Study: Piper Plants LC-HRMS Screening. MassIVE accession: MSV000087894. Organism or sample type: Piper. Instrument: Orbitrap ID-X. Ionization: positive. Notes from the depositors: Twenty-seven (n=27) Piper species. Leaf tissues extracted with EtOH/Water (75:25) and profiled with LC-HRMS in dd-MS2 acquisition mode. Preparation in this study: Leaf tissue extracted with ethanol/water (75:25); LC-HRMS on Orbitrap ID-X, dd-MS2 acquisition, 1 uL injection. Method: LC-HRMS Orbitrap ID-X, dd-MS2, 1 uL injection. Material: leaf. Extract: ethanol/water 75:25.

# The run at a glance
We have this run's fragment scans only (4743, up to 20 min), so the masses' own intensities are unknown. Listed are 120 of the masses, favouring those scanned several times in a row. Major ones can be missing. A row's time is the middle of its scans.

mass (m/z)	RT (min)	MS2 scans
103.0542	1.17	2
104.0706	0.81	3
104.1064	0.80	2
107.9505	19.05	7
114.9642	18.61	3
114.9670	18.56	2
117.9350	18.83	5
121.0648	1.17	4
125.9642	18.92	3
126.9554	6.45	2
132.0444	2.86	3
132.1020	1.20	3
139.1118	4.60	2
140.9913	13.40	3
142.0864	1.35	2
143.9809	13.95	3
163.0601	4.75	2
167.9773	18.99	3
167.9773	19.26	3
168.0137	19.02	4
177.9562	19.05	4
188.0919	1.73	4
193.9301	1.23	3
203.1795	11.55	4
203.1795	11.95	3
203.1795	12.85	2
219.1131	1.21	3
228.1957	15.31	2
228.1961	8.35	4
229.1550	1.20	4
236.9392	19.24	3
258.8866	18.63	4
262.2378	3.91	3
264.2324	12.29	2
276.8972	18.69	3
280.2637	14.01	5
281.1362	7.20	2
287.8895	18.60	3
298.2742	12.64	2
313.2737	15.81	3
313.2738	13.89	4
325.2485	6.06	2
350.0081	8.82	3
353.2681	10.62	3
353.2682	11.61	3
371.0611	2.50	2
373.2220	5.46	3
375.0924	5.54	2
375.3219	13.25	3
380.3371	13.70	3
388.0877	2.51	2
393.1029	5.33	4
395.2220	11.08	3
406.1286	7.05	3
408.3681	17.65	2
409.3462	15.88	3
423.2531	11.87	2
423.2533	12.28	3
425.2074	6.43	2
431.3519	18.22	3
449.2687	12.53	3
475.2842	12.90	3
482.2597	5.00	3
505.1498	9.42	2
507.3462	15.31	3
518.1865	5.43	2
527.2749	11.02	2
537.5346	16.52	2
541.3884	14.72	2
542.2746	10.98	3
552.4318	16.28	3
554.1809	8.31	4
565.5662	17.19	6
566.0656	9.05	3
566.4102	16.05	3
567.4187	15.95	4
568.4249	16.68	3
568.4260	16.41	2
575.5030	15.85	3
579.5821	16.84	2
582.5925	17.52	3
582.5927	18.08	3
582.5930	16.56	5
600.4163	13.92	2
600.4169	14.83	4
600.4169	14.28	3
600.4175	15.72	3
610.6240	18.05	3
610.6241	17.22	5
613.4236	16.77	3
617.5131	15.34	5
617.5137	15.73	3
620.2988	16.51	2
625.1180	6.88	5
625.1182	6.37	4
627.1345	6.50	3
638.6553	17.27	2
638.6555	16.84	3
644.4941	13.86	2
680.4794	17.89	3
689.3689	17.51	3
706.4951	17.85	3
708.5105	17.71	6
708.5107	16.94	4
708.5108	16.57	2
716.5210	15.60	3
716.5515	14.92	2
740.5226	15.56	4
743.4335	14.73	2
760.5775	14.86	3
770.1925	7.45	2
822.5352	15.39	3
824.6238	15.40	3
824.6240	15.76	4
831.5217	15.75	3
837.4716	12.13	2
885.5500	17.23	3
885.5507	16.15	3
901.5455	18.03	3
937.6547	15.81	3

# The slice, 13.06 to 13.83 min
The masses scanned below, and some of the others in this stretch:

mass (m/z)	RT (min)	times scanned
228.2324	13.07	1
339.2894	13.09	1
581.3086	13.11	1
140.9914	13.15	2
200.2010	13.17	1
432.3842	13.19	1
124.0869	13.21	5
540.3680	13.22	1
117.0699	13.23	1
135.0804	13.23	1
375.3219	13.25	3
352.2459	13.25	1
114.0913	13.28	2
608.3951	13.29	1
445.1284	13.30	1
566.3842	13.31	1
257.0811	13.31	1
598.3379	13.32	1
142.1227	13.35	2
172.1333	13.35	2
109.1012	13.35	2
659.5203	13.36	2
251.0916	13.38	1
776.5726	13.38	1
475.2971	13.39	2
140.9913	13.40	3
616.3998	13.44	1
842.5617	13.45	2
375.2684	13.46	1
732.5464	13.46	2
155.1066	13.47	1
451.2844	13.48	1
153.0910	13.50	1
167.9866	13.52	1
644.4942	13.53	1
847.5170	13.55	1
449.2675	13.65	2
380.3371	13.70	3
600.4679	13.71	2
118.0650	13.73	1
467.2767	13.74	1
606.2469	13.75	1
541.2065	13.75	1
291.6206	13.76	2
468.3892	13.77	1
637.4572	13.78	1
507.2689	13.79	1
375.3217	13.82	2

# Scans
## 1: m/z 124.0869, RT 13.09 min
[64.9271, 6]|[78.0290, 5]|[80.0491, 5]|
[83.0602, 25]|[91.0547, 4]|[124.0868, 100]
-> Composition C6H10N3+; not identified further. Confidence 1.00.
Peak formulas, by exact mass: 80.0491 C5H6N+ loss of CH4N2 | 83.0602 C4H7N2+ loss of C2H3N | 124.0868 C6H10N3+ (precursor)

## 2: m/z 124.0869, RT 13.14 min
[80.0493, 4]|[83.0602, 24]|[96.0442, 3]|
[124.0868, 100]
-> Composition C6H10N3+; not identified further. Confidence 1.00.
Peak formulas, by exact mass: 80.0493 C5H6N+ loss of CH4N2 | 83.0602 C4H7N2+ loss of C2H3N | 124.0868 C6H10N3+ (precursor)

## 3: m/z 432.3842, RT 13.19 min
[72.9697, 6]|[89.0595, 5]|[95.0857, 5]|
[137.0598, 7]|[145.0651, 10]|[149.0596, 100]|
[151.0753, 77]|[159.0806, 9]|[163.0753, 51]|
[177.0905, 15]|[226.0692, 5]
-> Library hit: CCCCCCCCCCCCCCCCCCCCNC(C(=O)O)c1ccccc1; C28H49NO2; [M+H]+. Chain, branch and double-bond positions are not determined.
Peak formulas, by exact mass: 95.0857 C7H11+ | 137.0598 C8H9O2+ | 145.0651 C10H9O+ | 149.0596 C9H9O2+ | 151.0753 C9H11O2+ | 159.0806 C11H11O+ | 163.0753 C10H11O2+ | 177.0905 C11H13O2+

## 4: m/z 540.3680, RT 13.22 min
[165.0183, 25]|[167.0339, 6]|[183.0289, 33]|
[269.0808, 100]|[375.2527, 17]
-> Level 4: C33H50NO5+.
Peak formulas, by exact mass: 165.0183 C8H5O4+ | 167.0339 C8H7O4+ | 183.0289 C8H7O5+ | 269.0808 C16H13O4+ | 375.2527 C23H35O4+ loss of C10H15NO

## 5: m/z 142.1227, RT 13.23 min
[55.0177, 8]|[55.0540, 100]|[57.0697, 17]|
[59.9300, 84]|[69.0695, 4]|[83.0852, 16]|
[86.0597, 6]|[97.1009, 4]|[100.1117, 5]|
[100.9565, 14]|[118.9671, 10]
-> Composition C8H16NO+; not identified further. Confidence 0.99.
Peak formulas, by exact mass: 55.0177 C3H3O+ loss of C5H13N | 55.0540 C4H7+ loss of C4H9NO | 57.0697 C4H9+ loss of C4H7NO | 69.0695 C5H9+ loss of C3H7NO | 83.0852 C6H11+ loss of C2H5NO | 86.0597 C4H8NO+ loss of C4H8 | 97.1009 C7H13+ loss of CH3NO | 100.1117 C6H14N+ loss of C2H2O

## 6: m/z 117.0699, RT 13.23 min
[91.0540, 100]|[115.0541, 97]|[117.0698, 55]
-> Composition C9H9+; not identified further. Confidence 0.96.
Peak formulas, by exact mass: 91.0540 C7H7+ loss of C2H2 | 117.0698 C9H9+ (precursor)

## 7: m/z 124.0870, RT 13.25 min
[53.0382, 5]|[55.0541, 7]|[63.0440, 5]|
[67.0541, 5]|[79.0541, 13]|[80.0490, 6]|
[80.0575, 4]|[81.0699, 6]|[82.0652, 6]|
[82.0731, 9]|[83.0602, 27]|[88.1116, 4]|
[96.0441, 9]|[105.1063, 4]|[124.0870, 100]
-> Composition C6H10N3+; not identified further. Confidence 0.98.
Peak formulas, by exact mass: 53.0382 C4H5+ loss of C2H5N3 | 55.0541 C4H7+ loss of C2H3N3 | 67.0541 C5H7+ loss of CH3N3 | 80.0490 C5H6N+ loss of CH4N2 | 82.0652 C5H8N+ loss of CH2N2 | 83.0602 C4H7N2+ loss of C2H3N | 124.0870 C6H10N3+ (precursor)

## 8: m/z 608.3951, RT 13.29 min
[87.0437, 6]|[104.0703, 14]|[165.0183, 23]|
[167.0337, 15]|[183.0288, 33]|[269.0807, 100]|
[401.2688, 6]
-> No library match. Candidate ion formulas, none certain: C37H54NO6+ 0.78. Assuming C37H54NO6+: peaks explained: 401.2688 C25H37O4+, 269.0807 C16H13O4+, 183.0288 C8H7O5+, 167.0337 C8H7O4+, 165.0183 C8H5O4+, 104.0703 C4H10NO2+, 87.0437 C4H7O2+.

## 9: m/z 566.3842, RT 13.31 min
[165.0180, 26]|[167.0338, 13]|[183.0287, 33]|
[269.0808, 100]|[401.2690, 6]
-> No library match. Candidate ion formulas, none certain: C35H52NO5+ 0.76. Assuming C35H52NO5+: assigned product ions: 401.2690 C25H37O4+, 269.0808 C16H13O4+, 183.0287 C8H7O5+, 167.0338 C8H7O4+, 165.0180 C8H5O4+.

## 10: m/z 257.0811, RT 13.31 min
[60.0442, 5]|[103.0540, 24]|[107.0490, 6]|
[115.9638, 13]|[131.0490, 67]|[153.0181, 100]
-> [M+H]+ of Pinocembrin (C15H12O4); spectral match. O=C1CC(c2ccccc2)Oc2cc(O)cc(O)c21.
Peak formulas, by exact mass: 103.0540 C8H7+ loss of C7H6O4 | 107.0490 C7H7O+ loss of C8H6O3 | 131.0490 C9H7O+ loss of C6H6O3 | 153.0181 C7H5O4+ loss of C8H8

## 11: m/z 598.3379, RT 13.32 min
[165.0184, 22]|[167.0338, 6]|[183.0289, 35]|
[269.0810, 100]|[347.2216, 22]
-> Best ion formula, uncertain: C34H48NO8+. Confidence 0.51.
Peak formulas, by exact mass: 165.0184 C8H5O4+ | 167.0338 C8H7O4+ | 183.0289 C8H7O5+ | 269.0810 C16H13O4+ | 347.2216 C21H31O4+

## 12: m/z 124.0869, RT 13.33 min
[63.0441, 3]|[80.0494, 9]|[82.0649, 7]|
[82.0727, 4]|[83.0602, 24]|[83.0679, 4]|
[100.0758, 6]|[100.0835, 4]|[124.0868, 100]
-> Composition C6H10N3+; not identified further. Confidence 1.00.
Peak formulas, by exact mass: 80.0494 C5H6N+ loss of CH4N2 | 82.0649 C5H8N+ loss of CH2N2 | 83.0602 C4H7N2+ loss of C2H3N | 124.0868 C6H10N3+ (precursor)

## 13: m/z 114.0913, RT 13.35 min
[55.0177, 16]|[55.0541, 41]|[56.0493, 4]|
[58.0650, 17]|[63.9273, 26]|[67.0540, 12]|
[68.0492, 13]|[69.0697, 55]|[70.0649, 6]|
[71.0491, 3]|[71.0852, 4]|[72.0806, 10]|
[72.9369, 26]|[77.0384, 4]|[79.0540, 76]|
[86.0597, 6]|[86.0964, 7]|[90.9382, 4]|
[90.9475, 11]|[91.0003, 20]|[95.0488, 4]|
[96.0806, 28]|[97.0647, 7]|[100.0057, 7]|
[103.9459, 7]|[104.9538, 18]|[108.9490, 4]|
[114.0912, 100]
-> Composition C6H12NO+; not identified further. Confidence 1.00.
Peak formulas, by exact mass: 55.0177 C3H3O+ loss of C3H9N | 55.0541 C4H7+ loss of C2H5NO | 56.0493 C3H6N+ loss of C3H6O | 58.0650 C3H8N+ loss of C3H4O | 67.0540 C5H7+ loss of CH5NO | 68.0492 C4H6N+ loss of C2H6O | 69.0697 C5H9+ loss of CH3NO | 70.0649 C4H8N+ loss of C2H4O | 71.0491 C4H7O+ loss of C2H5N | 71.0852 C5H11+ loss of HNCO | 72.0806 C4H10N+ loss of C2H2O | 79.0540 C6H7+ loss of H2O + NH3 | 86.0597 C4H8NO+ loss of C2H4 | 86.0964 C5H12N+ loss of CO | 96.0806 C6H10N+ loss of H2O | 97.0647 C6H9O+ loss of NH3 | 114.0912 C6H12NO+ (precursor)

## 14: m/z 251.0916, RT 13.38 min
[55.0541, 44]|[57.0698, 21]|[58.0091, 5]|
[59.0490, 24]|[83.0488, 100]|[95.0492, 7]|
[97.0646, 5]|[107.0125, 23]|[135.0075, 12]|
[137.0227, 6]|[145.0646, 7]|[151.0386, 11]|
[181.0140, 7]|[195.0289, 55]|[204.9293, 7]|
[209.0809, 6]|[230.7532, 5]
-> Likely formula C13H14O5 ([M+H]+, ion C13H15O5+). Confidence 0.93.
Peak formulas, by exact mass: 55.0541 C4H7+ loss of C9H8O5 | 57.0698 C4H9+ loss of C9H6O5 | 59.0490 C3H7O+ loss of C10H8O4 | 83.0488 C5H7O+ loss of C8H8O4 | 95.0492 C6H7O+ loss of C7H8O4 | 97.0646 C6H9O+ loss of C7H6O4 | 137.0227 C7H5O3+ loss of C6H10O2 | 145.0646 C10H9O+ loss of C3H6O4 | 151.0386 C8H7O3+ loss of C5H8O2 | 195.0289 C9H7O5+ loss of C4H8 | 209.0809 C11H13O4+ loss of C2H2O
Ranked candidates for C13H14O5 [M+H]+: Cyclolanceaefolic acid methyl ester, COC(=O)c1cc(O)c2c(c1)C(=O)CC(C)(C)O2 (13%) | lanceaefolic acid methyl ester, COC(=O)c1cc(O)c(O)c(C(=O)C=C(C)C)c1 (9%) | COC(=O)c1cc(O)cc2c1C(=O)CC(C)(C)O2 (8%) | none of these (70%)

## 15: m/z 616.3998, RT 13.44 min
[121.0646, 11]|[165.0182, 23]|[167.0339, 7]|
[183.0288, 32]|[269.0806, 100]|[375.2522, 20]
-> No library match. Candidate ion formulas, none certain: C39H54NO5+ 0.67. Assuming C39H54NO5+: fragments: 375.2522 C23H35O4+, 269.0806 C16H13O4+, 183.0288 C8H7O5+, 167.0339 C8H7O4+, 165.0182 C8H5O4+, 121.0646 C8H9O+.

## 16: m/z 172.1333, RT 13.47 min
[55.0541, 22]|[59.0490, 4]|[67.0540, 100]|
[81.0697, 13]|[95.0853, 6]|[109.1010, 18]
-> Composition C9H18NO2+; not identified further. Confidence 0.99.
Peak formulas, by exact mass: 55.0541 C4H7+ loss of C5H11NO2 | 59.0490 C3H7O+ loss of C6H11NO | 67.0540 C5H7+ loss of C4H11NO2 | 81.0697 C6H9+ loss of C3H9NO2 | 95.0853 C7H11+ loss of C2H7NO2 | 109.1010 C8H13+ loss of CH5NO2

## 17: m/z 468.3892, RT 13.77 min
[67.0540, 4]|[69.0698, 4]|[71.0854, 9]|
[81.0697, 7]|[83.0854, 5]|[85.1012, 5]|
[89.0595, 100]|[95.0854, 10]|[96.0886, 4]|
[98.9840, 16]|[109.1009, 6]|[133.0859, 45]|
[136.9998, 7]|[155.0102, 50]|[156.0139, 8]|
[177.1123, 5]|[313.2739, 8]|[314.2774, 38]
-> Likely formula C24H50O7 ([M+NH4]+, ion C24H54NO7+). Confidence 0.92.
Peak formulas, by exact mass: 67.0540 C5H7+ | 69.0698 C5H9+ | 71.0854 C5H11+ | 81.0697 C6H9+ | 83.0854 C6H11+ | 85.1012 C6H13+ | 95.0854 C7H11+ | 109.1009 C8H13+
Ranked candidates for C24H50O7 [M+NH4]+: Hexaethylene glycol monododecyl ether, CCCCCCCCCCCCOCCOCCOCCOCCOCCOCCO (46%) | none of these (54%)

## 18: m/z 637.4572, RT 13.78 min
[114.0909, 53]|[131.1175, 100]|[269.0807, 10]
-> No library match. Candidate ion formulas, none certain: C39H61N2O5+ 0.62. Assuming C39H61N2O5+: fragments: 269.0807 C16H13O4+, 131.1175 C6H15N2O+, 114.0909 C6H12NO+.

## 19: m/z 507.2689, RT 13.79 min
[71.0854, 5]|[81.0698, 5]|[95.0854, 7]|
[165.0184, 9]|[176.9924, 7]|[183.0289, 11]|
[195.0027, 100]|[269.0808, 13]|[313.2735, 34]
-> Likely the lipid LPG 16:0 (C22H45O9P, [M+Na]+). Confidence 0.87.
Peak formulas, by exact mass: 71.0854 C5H11+ | 81.0698 C6H9+ | 95.0854 C7H11+ | 165.0184 C8H5O4+ | 176.9924 C3H7NaO5P+ | 183.0289 C8H7O5+ | 195.0027 C3H9NaO6P+ | 313.2735 C19H37O3+ loss of C3H8NaO6P

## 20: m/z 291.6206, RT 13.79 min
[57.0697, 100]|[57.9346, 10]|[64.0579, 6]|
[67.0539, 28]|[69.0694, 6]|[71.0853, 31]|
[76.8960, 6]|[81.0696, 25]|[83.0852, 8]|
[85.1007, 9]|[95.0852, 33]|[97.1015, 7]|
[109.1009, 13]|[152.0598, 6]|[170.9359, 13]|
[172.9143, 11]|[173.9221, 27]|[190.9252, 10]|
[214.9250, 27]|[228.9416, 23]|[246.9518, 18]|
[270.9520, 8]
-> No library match. No confident formula. Fragments with one fitting formula: 85.1007 C6H13+, 83.0852 C6H11+, 81.0696 C6H9+, 71.0853 C5H11+, 69.0694 C5H9+, 67.0539 C5H7+, 57.0697 C4H9+.

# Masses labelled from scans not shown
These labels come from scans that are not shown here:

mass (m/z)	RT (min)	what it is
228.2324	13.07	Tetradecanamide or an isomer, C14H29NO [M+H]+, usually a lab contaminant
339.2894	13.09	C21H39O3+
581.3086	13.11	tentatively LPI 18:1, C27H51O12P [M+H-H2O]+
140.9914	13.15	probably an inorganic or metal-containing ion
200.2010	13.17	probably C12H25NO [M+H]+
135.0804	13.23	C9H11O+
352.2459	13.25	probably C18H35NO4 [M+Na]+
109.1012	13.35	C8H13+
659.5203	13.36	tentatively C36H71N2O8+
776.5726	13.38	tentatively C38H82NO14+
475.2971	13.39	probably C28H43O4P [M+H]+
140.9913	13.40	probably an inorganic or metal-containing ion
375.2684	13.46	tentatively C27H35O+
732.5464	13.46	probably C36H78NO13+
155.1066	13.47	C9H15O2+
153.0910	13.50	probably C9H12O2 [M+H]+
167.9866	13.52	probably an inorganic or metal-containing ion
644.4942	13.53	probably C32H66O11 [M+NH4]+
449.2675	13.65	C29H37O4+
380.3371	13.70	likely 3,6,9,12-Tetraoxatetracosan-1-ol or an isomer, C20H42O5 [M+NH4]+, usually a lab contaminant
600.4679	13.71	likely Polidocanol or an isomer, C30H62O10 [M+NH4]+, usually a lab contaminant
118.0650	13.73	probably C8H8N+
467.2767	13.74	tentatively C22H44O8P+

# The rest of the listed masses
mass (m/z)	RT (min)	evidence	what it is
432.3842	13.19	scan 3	putatively CCCCCCCCCCCCCCCCCCCCNC(C(=O)O)c1ccccc1 or an isomer, C28H49NO2 [M+H]+
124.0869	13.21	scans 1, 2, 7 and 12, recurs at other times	C6H10N3+ (perhaps background, or a peak's tail)
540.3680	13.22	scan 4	C33H50NO5+
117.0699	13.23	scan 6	C9H9+
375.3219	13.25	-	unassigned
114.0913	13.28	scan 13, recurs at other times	C6H12NO+ (perhaps background, or a peak's tail)
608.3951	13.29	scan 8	unassigned
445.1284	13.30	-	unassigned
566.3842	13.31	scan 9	unassigned
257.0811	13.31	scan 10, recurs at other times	putatively Pinocembrin, C15H12O4 [M+H]+ (perhaps background, or a peak's tail)
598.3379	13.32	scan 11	tentatively C34H48NO8+
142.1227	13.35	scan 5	C8H16NO+
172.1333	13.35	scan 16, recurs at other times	C9H18NO2+ (perhaps background, or a peak's tail)
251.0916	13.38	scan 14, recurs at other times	probably C13H14O5 [M+H]+ (perhaps background, or a peak's tail)
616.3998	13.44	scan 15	unassigned
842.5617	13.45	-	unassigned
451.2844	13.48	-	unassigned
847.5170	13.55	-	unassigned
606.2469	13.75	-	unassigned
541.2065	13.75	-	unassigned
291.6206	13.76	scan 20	unassigned
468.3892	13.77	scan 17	probably C24H50O7 [M+NH4]+
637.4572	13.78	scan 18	unassigned
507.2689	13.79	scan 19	likely LPG 16:0, C22H45O9P [M+Na]+
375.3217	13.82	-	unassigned